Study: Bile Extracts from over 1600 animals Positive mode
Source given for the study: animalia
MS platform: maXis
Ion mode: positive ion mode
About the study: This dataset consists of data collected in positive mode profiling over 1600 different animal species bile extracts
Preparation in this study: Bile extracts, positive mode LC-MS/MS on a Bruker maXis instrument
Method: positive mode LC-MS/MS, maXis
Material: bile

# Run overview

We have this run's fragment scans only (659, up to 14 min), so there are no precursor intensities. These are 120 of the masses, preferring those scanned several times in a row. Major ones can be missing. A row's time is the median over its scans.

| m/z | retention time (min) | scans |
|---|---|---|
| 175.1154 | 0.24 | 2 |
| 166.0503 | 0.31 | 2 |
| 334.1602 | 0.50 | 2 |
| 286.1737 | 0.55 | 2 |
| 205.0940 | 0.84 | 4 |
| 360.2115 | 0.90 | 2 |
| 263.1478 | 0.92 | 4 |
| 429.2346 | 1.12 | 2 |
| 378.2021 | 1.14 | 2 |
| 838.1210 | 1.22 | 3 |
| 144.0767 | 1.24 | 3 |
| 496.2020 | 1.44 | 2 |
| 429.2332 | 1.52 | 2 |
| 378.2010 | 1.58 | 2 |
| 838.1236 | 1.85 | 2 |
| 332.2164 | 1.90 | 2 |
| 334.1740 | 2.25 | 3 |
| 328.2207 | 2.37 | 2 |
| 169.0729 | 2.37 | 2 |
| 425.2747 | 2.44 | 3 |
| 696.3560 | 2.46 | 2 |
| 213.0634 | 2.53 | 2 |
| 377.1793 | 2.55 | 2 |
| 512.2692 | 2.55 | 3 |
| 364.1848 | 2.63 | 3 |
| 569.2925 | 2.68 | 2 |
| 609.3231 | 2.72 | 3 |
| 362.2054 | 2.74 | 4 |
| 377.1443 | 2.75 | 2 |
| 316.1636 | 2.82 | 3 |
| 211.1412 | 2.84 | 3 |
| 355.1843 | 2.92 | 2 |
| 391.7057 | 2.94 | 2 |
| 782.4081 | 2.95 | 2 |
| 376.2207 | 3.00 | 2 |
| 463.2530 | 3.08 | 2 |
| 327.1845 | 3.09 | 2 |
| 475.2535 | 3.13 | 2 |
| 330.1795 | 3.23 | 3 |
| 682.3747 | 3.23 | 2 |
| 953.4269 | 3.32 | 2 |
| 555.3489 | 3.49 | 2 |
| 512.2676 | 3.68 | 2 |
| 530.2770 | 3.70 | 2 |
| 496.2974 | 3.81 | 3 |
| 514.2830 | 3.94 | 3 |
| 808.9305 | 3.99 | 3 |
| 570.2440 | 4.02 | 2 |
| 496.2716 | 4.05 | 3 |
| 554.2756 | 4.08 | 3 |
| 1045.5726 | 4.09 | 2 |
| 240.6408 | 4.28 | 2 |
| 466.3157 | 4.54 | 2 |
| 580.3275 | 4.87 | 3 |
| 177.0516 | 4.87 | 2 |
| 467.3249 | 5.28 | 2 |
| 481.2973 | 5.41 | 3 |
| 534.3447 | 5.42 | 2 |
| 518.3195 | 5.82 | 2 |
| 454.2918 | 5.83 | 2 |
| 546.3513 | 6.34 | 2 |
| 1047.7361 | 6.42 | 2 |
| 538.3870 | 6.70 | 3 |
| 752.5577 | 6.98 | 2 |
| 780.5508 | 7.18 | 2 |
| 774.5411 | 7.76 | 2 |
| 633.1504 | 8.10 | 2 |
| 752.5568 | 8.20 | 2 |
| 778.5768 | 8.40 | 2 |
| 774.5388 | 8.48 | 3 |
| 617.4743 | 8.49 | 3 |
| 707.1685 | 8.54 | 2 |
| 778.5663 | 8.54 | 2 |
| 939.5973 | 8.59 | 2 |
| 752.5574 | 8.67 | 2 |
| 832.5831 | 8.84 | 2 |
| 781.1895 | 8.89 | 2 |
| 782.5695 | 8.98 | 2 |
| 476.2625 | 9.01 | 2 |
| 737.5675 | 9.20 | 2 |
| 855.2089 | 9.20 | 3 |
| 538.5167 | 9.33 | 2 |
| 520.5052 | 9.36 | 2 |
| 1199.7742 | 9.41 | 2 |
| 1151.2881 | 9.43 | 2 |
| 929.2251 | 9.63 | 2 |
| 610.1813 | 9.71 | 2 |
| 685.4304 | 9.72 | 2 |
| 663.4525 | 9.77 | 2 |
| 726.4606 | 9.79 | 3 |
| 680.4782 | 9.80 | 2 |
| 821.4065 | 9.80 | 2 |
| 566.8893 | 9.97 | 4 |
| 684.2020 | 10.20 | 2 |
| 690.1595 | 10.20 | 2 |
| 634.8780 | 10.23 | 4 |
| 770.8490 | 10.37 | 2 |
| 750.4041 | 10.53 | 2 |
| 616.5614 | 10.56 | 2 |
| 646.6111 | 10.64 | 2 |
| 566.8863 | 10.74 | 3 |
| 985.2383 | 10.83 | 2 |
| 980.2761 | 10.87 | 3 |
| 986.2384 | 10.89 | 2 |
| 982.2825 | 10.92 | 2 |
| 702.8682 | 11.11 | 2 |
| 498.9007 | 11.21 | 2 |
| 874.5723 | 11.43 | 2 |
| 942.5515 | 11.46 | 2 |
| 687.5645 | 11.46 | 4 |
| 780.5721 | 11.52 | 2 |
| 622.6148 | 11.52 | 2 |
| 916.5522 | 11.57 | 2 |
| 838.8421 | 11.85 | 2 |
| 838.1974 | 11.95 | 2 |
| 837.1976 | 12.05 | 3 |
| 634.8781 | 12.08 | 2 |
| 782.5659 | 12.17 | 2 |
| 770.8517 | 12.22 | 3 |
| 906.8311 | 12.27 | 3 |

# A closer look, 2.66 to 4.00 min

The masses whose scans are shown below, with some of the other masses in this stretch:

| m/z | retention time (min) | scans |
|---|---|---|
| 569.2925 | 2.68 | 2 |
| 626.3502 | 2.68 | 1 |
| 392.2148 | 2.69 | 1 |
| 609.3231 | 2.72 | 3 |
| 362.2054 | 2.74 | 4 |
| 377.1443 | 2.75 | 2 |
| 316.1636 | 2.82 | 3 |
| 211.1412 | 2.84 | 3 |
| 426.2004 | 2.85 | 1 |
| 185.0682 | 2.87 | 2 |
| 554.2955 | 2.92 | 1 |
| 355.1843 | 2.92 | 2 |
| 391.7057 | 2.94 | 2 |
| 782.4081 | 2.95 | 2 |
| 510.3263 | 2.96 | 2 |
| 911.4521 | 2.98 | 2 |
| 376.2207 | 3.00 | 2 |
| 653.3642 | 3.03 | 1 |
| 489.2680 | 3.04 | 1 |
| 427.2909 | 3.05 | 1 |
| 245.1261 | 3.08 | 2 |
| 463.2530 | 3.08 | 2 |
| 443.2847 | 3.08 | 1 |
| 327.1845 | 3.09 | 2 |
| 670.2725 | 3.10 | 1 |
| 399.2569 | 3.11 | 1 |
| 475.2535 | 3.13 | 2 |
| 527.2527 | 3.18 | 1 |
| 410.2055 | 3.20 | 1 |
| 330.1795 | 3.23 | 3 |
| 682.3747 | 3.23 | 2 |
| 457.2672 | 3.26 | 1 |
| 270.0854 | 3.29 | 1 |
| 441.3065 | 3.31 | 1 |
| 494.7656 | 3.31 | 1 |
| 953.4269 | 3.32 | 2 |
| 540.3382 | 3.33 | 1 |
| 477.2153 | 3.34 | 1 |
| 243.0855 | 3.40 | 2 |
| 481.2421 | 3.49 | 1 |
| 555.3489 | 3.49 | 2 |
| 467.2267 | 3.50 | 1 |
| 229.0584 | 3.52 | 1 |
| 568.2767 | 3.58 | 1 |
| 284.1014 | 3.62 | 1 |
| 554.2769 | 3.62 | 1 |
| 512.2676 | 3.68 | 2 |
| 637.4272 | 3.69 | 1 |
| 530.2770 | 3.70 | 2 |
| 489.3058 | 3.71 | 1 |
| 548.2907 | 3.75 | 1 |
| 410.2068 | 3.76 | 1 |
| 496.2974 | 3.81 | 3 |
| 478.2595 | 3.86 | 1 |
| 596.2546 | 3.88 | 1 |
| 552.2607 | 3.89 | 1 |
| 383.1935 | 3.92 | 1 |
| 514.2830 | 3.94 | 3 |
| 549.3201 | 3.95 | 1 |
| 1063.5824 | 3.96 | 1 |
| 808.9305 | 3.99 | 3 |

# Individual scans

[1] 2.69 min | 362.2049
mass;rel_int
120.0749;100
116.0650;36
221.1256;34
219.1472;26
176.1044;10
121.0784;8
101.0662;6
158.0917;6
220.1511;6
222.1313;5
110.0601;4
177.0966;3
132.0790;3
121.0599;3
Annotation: Assigned product ions: 221.1256 C12H17N2O2+, 120.0749 C3H10N3O2+. C19H28N3O4+; most likely C19H27N3O4 as [M+H]+. No structure assigned. Confidence 0.75.
Structure candidates for C19H27N3O4 [M+H]+, most likely first:
Val-Phe-Pro, CC(C)C(N)C(=O)NC(Cc1ccccc1)C(=O)N1CCCC1C(=O)O: 0.48
Phe-Val-Pro, CC(C)C(NC(=O)C(N)Cc1ccccc1)C(=O)N1CCCC1C(=O)O: 0.04
other: 0.48

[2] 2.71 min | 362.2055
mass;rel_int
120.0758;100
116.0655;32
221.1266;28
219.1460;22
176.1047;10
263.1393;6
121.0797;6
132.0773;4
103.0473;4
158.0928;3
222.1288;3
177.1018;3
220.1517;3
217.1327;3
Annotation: Assigned ions: 263.1393 C14H19N2O3+, 221.1266 C12H17N2O2+, 132.0773 C4H10N3O2+, 120.0758 C3H10N3O2+. C19H28N3O4+; most likely C19H27N3O4 as [M+H]+. No structure assigned. Confidence 0.75.
Structure candidates for C19H27N3O4 [M+H]+, most likely first:
Val-Phe-Pro, CC(C)C(N)C(=O)NC(Cc1ccccc1)C(=O)N1CCCC1C(=O)O: 0.48
Phe-Val-Pro, CC(C)C(NC(=O)C(N)Cc1ccccc1)C(=O)N1CCCC1C(=O)O: 0.04
other: 0.48

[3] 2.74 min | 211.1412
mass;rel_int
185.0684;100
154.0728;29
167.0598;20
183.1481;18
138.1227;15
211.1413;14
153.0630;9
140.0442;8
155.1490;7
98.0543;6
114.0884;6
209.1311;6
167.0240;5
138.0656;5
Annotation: Precursor loses CO to 183.1481. Ion formula C11H19N2O2+; adduct and structure open. This scan alone may not settle the call. Much of the strong signal is not assigned to this ion.

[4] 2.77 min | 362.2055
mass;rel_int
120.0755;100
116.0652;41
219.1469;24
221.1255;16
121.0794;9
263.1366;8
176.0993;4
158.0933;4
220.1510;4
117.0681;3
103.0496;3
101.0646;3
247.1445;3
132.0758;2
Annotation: Fragment formulas: 263.1366 C14H19N2O3+, 221.1255 C12H17N2O2+, 219.1469 C13H19N2O+, 120.0755 C3H10N3O2+. C19H28N3O4+; most likely C19H27N3O4 as [M+H]+. No structure assigned. Confidence 0.77.
Structure candidates for C19H27N3O4 [M+H]+, most likely first:
Val-Phe-Pro, CC(C)C(N)C(=O)NC(Cc1ccccc1)C(=O)N1CCCC1C(=O)O: 0.48
Phe-Val-Pro, CC(C)C(NC(=O)C(N)Cc1ccccc1)C(=O)N1CCCC1C(=O)O: 0.04
other: 0.48

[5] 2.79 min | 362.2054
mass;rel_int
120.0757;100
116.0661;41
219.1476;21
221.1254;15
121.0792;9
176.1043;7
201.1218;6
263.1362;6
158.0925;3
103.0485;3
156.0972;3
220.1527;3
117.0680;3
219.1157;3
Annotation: Assigned ions: 263.1362 C14H19N2O3+, 219.1476 C13H19N2O+, 201.1218 C9H17N2O3+, 120.0757 C3H10N3O2+. C19H28N3O4+; most likely C19H27N3O4 as [M+H]+. No structure assigned. Confidence 0.77.
Structure candidates for C19H27N3O4 [M+H]+, most likely first:
Val-Phe-Pro, CC(C)C(N)C(=O)NC(Cc1ccccc1)C(=O)N1CCCC1C(=O)O: 0.48
Phe-Val-Pro, CC(C)C(NC(=O)C(N)Cc1ccccc1)C(=O)N1CCCC1C(=O)O: 0.04
other: 0.48

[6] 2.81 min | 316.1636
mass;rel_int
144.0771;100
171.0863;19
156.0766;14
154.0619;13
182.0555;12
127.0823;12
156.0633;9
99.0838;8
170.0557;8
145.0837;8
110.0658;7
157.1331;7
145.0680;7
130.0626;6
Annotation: C17H22N3O3+; most likely C17H21N3O3 as [M+H]+. No structure assigned. This scan alone may not settle the call. Confidence 0.91.
Structure candidates for C17H21N3O3 [M+H]+, most likely first:
CC(C)C(NC(=O)C1Cc2c([nH]c3ccccc23)CN1)C(=O)O (in silico): 0.18
CC(C)C(NC(=O)N1CCc2c([nH]c3ccccc23)C1)C(=O)O: 0.03
other: 0.79

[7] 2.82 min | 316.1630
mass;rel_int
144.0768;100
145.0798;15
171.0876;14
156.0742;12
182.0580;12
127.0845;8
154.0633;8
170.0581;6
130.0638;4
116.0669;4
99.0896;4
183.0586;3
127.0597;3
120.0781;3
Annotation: Fragment formulas: 182.0580 C12H8NO+, 144.0768 C5H10N3O2+. C17H22N3O3+; most likely C17H21N3O3 as [M+H]+. No structure assigned. Confidence 0.92.
Structure candidates for C17H21N3O3 [M+H]+, most likely first:
CC(C)C(NC(=O)C1Cc2c([nH]c3ccccc23)CN1)C(=O)O (in silico): 0.20
CC(C)C(NC(=O)N1CCc2c([nH]c3ccccc23)C1)C(=O)O: 0.04
other: 0.76

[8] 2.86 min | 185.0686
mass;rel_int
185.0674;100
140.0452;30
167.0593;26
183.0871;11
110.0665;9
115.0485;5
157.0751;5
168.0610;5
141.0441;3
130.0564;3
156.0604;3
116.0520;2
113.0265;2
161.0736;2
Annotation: Precursor loses H2O to 167.0593, CO to 157.0751.

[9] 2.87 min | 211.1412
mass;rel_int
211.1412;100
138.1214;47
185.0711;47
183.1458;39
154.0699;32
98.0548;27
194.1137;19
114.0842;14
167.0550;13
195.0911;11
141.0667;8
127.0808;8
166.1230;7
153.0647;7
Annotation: Precursor loses NH3 to 194.1137, CO to 183.1458. Ion formula C11H19N2O2+; adduct and structure open. This scan alone may not settle the call. Much of the strong signal is not assigned to this ion.

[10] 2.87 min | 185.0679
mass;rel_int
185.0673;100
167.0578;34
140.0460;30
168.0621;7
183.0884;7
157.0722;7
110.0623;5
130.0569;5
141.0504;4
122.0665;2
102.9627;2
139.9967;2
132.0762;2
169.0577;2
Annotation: Precursor loses H2O to 167.0578, CO to 157.0722, CH3NO to 140.0460. Ranked ion formulas (unconfirmed): C6H9N4O3+ 0.64; C4H14N2O4P+ 0.19. The first would be C6H8N4O3 as [M+H]+. Assuming C6H9N4O3+: fragments: 167.0578 C6H7N4O2+, 157.0722 C5H9N4O2+, 140.0460 C5H6N3O2+.

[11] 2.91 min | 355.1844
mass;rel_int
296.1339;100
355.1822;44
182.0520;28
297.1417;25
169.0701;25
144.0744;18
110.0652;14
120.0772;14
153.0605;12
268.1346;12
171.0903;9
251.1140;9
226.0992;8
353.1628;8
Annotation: Ion formula probably C18H23N6O2+. This scan alone may not settle the call. Much of the strong signal is not assigned to this ion.

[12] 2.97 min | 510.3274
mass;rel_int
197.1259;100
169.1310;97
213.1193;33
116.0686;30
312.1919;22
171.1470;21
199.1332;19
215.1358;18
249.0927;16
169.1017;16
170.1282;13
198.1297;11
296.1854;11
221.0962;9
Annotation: C25H44N5O6+; most likely C25H43N5O6 as [M+H]+. No structure assigned. This scan alone may not settle the call. Confidence 0.89.

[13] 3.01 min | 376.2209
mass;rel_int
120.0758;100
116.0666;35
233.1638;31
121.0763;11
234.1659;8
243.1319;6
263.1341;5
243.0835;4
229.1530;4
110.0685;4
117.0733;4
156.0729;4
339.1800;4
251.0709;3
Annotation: Fragments: 243.1319 C11H19N2O4+, 233.1638 C14H21N2O+, 120.0758 C3H10N3O2+. C20H30N3O4+; most likely C20H29N3O4 as [M+H]+. No structure assigned. Confidence 0.79.
Structure candidates for C20H29N3O4 [M+H]+, most likely first:
Leu-Phe-Pro, CC(C)CC(N)C(=O)NC(Cc1ccccc1)C(=O)N1CCCC1C(=O)O: 0.23
Phe-Leu-Pro, CC(C)CC(NC(=O)C(N)Cc1ccccc1)C(=O)N1CCCC1C(=O)O: 0.18
Ile-Phe-Pro, CCC(C)C(N)C(=O)NC(Cc1ccccc1)C(=O)N1CCCC1C(=O)O: 0.11
Phe-Ile-Pro, CCC(C)C(NC(=O)C(N)Cc1ccccc1)C(=O)N1CCCC1C(=O)O: 0.08
other: 0.40

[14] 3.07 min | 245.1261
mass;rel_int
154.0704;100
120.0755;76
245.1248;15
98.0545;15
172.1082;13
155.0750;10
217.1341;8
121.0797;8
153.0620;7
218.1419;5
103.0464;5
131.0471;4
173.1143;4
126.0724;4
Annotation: Ion formula probably C14H17N2O2+. This scan alone may not settle the call. Much of the strong signal is not assigned to this ion.

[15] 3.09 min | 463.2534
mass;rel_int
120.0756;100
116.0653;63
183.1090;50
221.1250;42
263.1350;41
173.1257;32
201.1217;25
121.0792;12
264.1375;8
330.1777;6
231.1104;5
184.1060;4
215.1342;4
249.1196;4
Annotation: Fragment formulas: 183.1090 C4H15N4O4+, 120.0756 C3H10N3O2+. C23H35N4O6+; most likely C23H34N4O6 as [M+H]+. No structure assigned. Confidence 0.76.
Structure candidates for C23H34N4O6 [M+H]+, most likely first:
CC(C)C(N)C(=O)NC(C(=O)NC(Cc1ccccc1)C(=O)N1CCCC1C(=O)O)C(C)O (in silico): 0.07
CC(C)C(NC(=O)C(NC(=O)C(N)Cc1ccccc1)C(C)O)C(=O)N1CCCC1C(=O)O (in silico): 0.03
other: 0.90

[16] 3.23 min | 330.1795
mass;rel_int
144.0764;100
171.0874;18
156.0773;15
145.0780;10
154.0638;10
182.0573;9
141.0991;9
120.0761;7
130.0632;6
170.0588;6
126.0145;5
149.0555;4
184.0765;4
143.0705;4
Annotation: Peaks explained: 182.0573 C7H8N3O3+, 156.0773 C6H10N3O2+, 154.0638 C11H8N+, 144.0764 C5H10N3O2+, 130.0632 C9H8N+, 120.0761 C3H10N3O2+. C18H24N3O3+; most likely C18H23N3O3 as [M+H]+. No structure assigned. Confidence 0.94.
Structure candidates for C18H23N3O3 [M+H]+, most likely first:
CC(C)CC(NC(=O)C1Cc2c([nH]c3ccccc23)CN1)C(=O)O (in silico): 0.10
CCC(C)C(NC(=O)C1Cc2c([nH]c3ccccc23)CN1)C(=O)O (in silico): 0.03
other: 0.87

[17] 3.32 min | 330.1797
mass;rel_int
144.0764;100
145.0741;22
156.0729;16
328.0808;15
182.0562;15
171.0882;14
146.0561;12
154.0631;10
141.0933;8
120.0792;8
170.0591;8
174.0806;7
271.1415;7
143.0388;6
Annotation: Ranked ion formulas (unconfirmed): C18H24N3O3+ 0.48.

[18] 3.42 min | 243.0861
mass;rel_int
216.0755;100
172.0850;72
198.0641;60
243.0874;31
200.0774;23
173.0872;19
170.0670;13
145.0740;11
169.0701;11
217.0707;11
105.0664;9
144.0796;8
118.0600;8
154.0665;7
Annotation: Fragment formulas: 216.0755 C11H10N3O2+, 198.0641 C11H8N3O+, 172.0850 C10H10N3+, 145.0740 C9H9N2+. Formula C12H10N4O2, ion [M+H]+. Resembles lumichrome (Cc1cc2nc3[nH]c(=O)[nH]c(=O)c3nc2cc1C) but not peak for peak; possibly an isomer.

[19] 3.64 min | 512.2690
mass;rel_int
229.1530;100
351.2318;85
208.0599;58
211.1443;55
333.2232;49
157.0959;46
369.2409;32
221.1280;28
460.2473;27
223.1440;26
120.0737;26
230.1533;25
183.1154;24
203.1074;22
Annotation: Ion formula probably C26H42NO7S+. This scan alone may not settle the call. Confidence 0.86.
Structure candidates for C26H41NO7S [M+H]+, most likely first:
CC(CCC(=O)NCCS(=O)(=O)O)C1CCC2C3C(=O)CC4CC(O)CCC4(C)C3CC(=O)C12C (in silico): 0.10
other: 0.90

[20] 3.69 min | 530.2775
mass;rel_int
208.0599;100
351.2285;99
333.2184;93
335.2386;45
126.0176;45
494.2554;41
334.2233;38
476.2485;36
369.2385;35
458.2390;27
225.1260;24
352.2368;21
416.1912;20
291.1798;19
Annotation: Precursor loses 2 H2O to 494.2554, 3 H2O to 476.2485. Ion formula C26H44NO8S+; adduct and structure open. Confidence 0.94. Likely class: Steroids and steroid derivatives. This scan alone may not settle the call.

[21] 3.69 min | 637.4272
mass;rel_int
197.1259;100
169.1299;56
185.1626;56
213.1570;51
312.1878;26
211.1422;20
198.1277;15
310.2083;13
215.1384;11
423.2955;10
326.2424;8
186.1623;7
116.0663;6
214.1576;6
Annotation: C32H57N6O7+; most likely C32H56N6O7 as [M+H]+. No structure assigned. Confidence 0.94.

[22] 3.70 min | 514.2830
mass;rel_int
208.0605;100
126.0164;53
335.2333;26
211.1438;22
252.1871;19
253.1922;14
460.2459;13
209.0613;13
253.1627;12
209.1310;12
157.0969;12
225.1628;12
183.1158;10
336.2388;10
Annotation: [M+H]+ of C26H43NO7S; best candidate, uncertain: 7-oxo-taurodeoxycholate, CC(CCC(=O)NCCS(=O)(=O)O)C1CCC2C3C(=O)CC4CC(O)CCC4(C)C3CC(O)C12C. This scan alone may not settle the call. Confidence 0.64.
Structure candidates for C26H43NO7S [M+H]+, most likely first:
7-oxo-taurodeoxycholate, CC(CCC(=O)NCCS(=O)(=O)O)C1CCC2C3C(=O)CC4CC(O)CCC4(C)C3CC(O)C12C: 0.64
other: 0.36

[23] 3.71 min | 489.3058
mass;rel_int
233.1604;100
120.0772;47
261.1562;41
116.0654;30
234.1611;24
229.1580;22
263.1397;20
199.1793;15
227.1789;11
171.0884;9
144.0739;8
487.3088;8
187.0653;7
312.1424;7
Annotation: Fragment formulas: 233.1604 C9H21N4O3+, 229.1580 C16H21O+, 199.1793 C11H23N2O+, 120.0772 C3H10N3O2+. Ion formula probably C26H41N4O5+. Confidence 0.80.

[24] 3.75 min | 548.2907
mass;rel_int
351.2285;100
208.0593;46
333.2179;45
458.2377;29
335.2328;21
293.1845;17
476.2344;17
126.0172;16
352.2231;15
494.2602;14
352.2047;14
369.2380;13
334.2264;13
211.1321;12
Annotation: Precursor loses 3 H2O to 494.2602. Ion formula probably C26H46NO9S+. This scan alone may not settle the call. Confidence 0.75.

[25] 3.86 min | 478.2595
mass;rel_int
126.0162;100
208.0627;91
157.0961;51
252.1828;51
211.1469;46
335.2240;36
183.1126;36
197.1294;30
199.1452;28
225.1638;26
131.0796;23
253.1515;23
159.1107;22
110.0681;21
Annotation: Assigned ions: 252.1828 C11H26NO5+, 225.1638 C17H21+, 211.1469 C16H19+, 208.0627 C7H14NO4S+. Ion formula probably C26H40NO5S+. Confidence 0.79.

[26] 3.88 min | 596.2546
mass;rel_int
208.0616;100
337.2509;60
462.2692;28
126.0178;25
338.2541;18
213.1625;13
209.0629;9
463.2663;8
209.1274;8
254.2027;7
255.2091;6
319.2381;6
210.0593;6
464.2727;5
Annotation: Peaks explained: 463.2663 C23H43O7S+, 337.2509 C24H33O+, 319.2381 C24H31+, 255.2091 C19H27+, 213.1625 C16H21+, 126.0178 C5H4NO3+. C26H46NO10S2+; most likely C26H45NO10S2 as [M+H]+. No structure assigned. Confidence 0.78.
Structure candidates for C26H45NO10S2 [M+H]+, most likely first:
CC(CCC(=O)NCCS(=O)(=O)O)C1C(O)CC2C3C(O)CC4CC(OS(=O)(=O)O)CCC4(C)C3CCC21C (in silico): 0.14
CC(CCC(=O)NCCS(=O)(=O)O)C1C(OS(=O)(=O)O)CC2C3C(O)CC4CC(O)CCC4(C)C3CCC21C (in silico): 0.04
CC(CCC(=O)NCCS(=O)(=O)O)C1C(O)CC2C3C(OS(=O)(=O)O)CC4CC(O)CCC4(C)C3CCC21C (in silico): 0.03
other: 0.79

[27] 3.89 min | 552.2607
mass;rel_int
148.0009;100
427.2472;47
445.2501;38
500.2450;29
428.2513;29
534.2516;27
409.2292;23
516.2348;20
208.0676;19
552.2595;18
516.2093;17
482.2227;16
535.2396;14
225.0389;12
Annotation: Precursor loses H2O to 534.2516. Ion formula probably C26H43NNaO8S+. Confidence 0.87.

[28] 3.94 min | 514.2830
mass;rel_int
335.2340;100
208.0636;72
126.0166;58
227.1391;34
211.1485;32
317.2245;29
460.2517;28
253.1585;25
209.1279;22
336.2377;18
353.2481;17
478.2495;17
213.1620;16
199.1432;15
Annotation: Fragments: 335.2340 C24H31O+, 208.0636 C7H14NO4S+, 126.0166 C5H4NO3+. Ion formula C26H44NO7S+; adduct and structure open. Confidence 1.00. Likely class: Steroids and steroid derivatives.

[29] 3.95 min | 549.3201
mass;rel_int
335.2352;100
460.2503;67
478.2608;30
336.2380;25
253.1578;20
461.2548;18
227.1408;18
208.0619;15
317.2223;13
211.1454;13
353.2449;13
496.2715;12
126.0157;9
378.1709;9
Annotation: Fragments: 496.2715 C26H42NO6S+, 478.2608 C26H40NO5S+, 460.2503 C26H38NO4S+, 317.2223 C16H33N2O2S+. C26H49N2O8S+; most likely C26H45NO8S as [M+NH4]+. No structure assigned. Confidence 0.83.
Structure candidates for C26H45NO8S [M+NH4]+, most likely first:
CC(CCC(=O)NCCS(=O)(=O)O)C1CCC2C3C(O)CC4C(O)C(O)CCC4(C)C3CC(O)C12C: 0.07
CC(CCC(=O)NCCS(=O)(=O)O)C1CCC2(O)C3C(O)CC4CC(O)CC(O)C4(C)C3CCC12C: 0.04
other: 0.89

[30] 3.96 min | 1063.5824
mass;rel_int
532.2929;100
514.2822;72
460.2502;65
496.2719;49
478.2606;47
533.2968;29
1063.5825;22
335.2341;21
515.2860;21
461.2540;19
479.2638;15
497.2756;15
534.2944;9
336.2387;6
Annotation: Comes out with scan 29, and the two masses fit one molecule, C26H45NO8S, as [M+NH4]+ there and [2M+H]+ here. That would make the ion C52H91N2O16S2+.

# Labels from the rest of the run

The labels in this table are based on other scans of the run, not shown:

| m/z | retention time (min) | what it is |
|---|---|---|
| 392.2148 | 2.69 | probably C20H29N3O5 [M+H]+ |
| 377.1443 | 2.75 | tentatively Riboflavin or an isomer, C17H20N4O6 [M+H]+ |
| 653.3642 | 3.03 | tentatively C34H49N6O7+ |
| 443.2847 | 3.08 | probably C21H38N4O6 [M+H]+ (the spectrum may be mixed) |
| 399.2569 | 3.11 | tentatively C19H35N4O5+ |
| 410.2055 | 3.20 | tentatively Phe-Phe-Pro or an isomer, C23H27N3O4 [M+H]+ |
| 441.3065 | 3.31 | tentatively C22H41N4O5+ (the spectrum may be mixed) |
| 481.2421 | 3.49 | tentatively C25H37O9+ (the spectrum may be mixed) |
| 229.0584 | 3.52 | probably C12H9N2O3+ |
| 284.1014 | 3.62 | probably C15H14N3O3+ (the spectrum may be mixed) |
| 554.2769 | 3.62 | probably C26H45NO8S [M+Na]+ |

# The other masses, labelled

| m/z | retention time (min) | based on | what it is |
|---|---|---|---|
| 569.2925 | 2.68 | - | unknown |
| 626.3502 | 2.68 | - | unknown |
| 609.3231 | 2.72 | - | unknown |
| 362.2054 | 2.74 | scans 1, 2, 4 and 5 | probably C19H27N3O4 [M+H]+ |
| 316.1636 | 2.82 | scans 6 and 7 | probably C17H21N3O3 [M+H]+ |
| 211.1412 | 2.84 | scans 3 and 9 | probably C11H19N2O2+ (the spectrum may be mixed) |
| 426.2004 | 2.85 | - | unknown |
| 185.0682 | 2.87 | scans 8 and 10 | unknown |
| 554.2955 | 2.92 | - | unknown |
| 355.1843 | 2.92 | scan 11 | tentatively C18H23N6O2+ (the spectrum may be mixed) |
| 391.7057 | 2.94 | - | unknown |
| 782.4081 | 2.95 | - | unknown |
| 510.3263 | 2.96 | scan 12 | probably C25H43N5O6 [M+H]+ |
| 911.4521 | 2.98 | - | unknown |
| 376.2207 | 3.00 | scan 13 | probably C20H29N3O4 [M+H]+ |
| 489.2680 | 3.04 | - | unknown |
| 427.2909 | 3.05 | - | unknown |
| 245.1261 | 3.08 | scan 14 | tentatively C14H17N2O2+ (the spectrum may be mixed) |
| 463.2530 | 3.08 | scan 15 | probably C23H34N4O6 [M+H]+ |
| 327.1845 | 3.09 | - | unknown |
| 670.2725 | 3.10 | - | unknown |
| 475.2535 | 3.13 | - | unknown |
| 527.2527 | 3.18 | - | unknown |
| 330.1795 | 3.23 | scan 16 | probably C18H23N3O3 [M+H]+ |
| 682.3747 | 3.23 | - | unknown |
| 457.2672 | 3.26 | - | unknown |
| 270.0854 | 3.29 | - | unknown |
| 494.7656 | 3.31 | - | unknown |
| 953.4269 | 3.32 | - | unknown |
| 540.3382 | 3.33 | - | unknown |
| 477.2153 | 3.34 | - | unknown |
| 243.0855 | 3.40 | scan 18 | tentatively lumichrome or an isomer, C12H10N4O2 [M+H]+ |
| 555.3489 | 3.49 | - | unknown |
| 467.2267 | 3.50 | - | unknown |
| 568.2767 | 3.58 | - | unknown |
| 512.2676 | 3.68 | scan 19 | tentatively C26H42NO7S+ |
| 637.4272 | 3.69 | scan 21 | probably C32H56N6O7 [M+H]+ |
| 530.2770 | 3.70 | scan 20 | probably C26H44NO8S+ |
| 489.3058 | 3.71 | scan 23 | tentatively C26H41N4O5+ |
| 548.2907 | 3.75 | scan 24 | tentatively C26H46NO9S+ |
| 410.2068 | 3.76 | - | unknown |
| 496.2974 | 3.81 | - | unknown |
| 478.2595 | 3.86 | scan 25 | tentatively C26H40NO5S+ |
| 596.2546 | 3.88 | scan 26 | probably C26H45NO10S2 [M+H]+ |
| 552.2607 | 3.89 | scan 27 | tentatively C26H43NNaO8S+ |
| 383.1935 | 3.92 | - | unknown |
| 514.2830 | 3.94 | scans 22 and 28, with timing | tentatively 7-oxo-taurodeoxycholate, C26H43NO7S [M+H]+, though it may just be [M+H-H2O]+ of the molecule that gives 549.3201 (C26H45NO8S) |
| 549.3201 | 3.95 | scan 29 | probably C26H45NO8S [M+NH4]+ |
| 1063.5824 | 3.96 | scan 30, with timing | probably [2M+H]+ of the molecule that gives 549.3201 (C26H45NO8S) |
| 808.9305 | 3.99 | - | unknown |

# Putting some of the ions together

- At 3.95 min, 2 masses probably come from one molecule, C26H45NO8S: 549.3201 [M+NH4]+ and 1063.5824 [2M+H]+.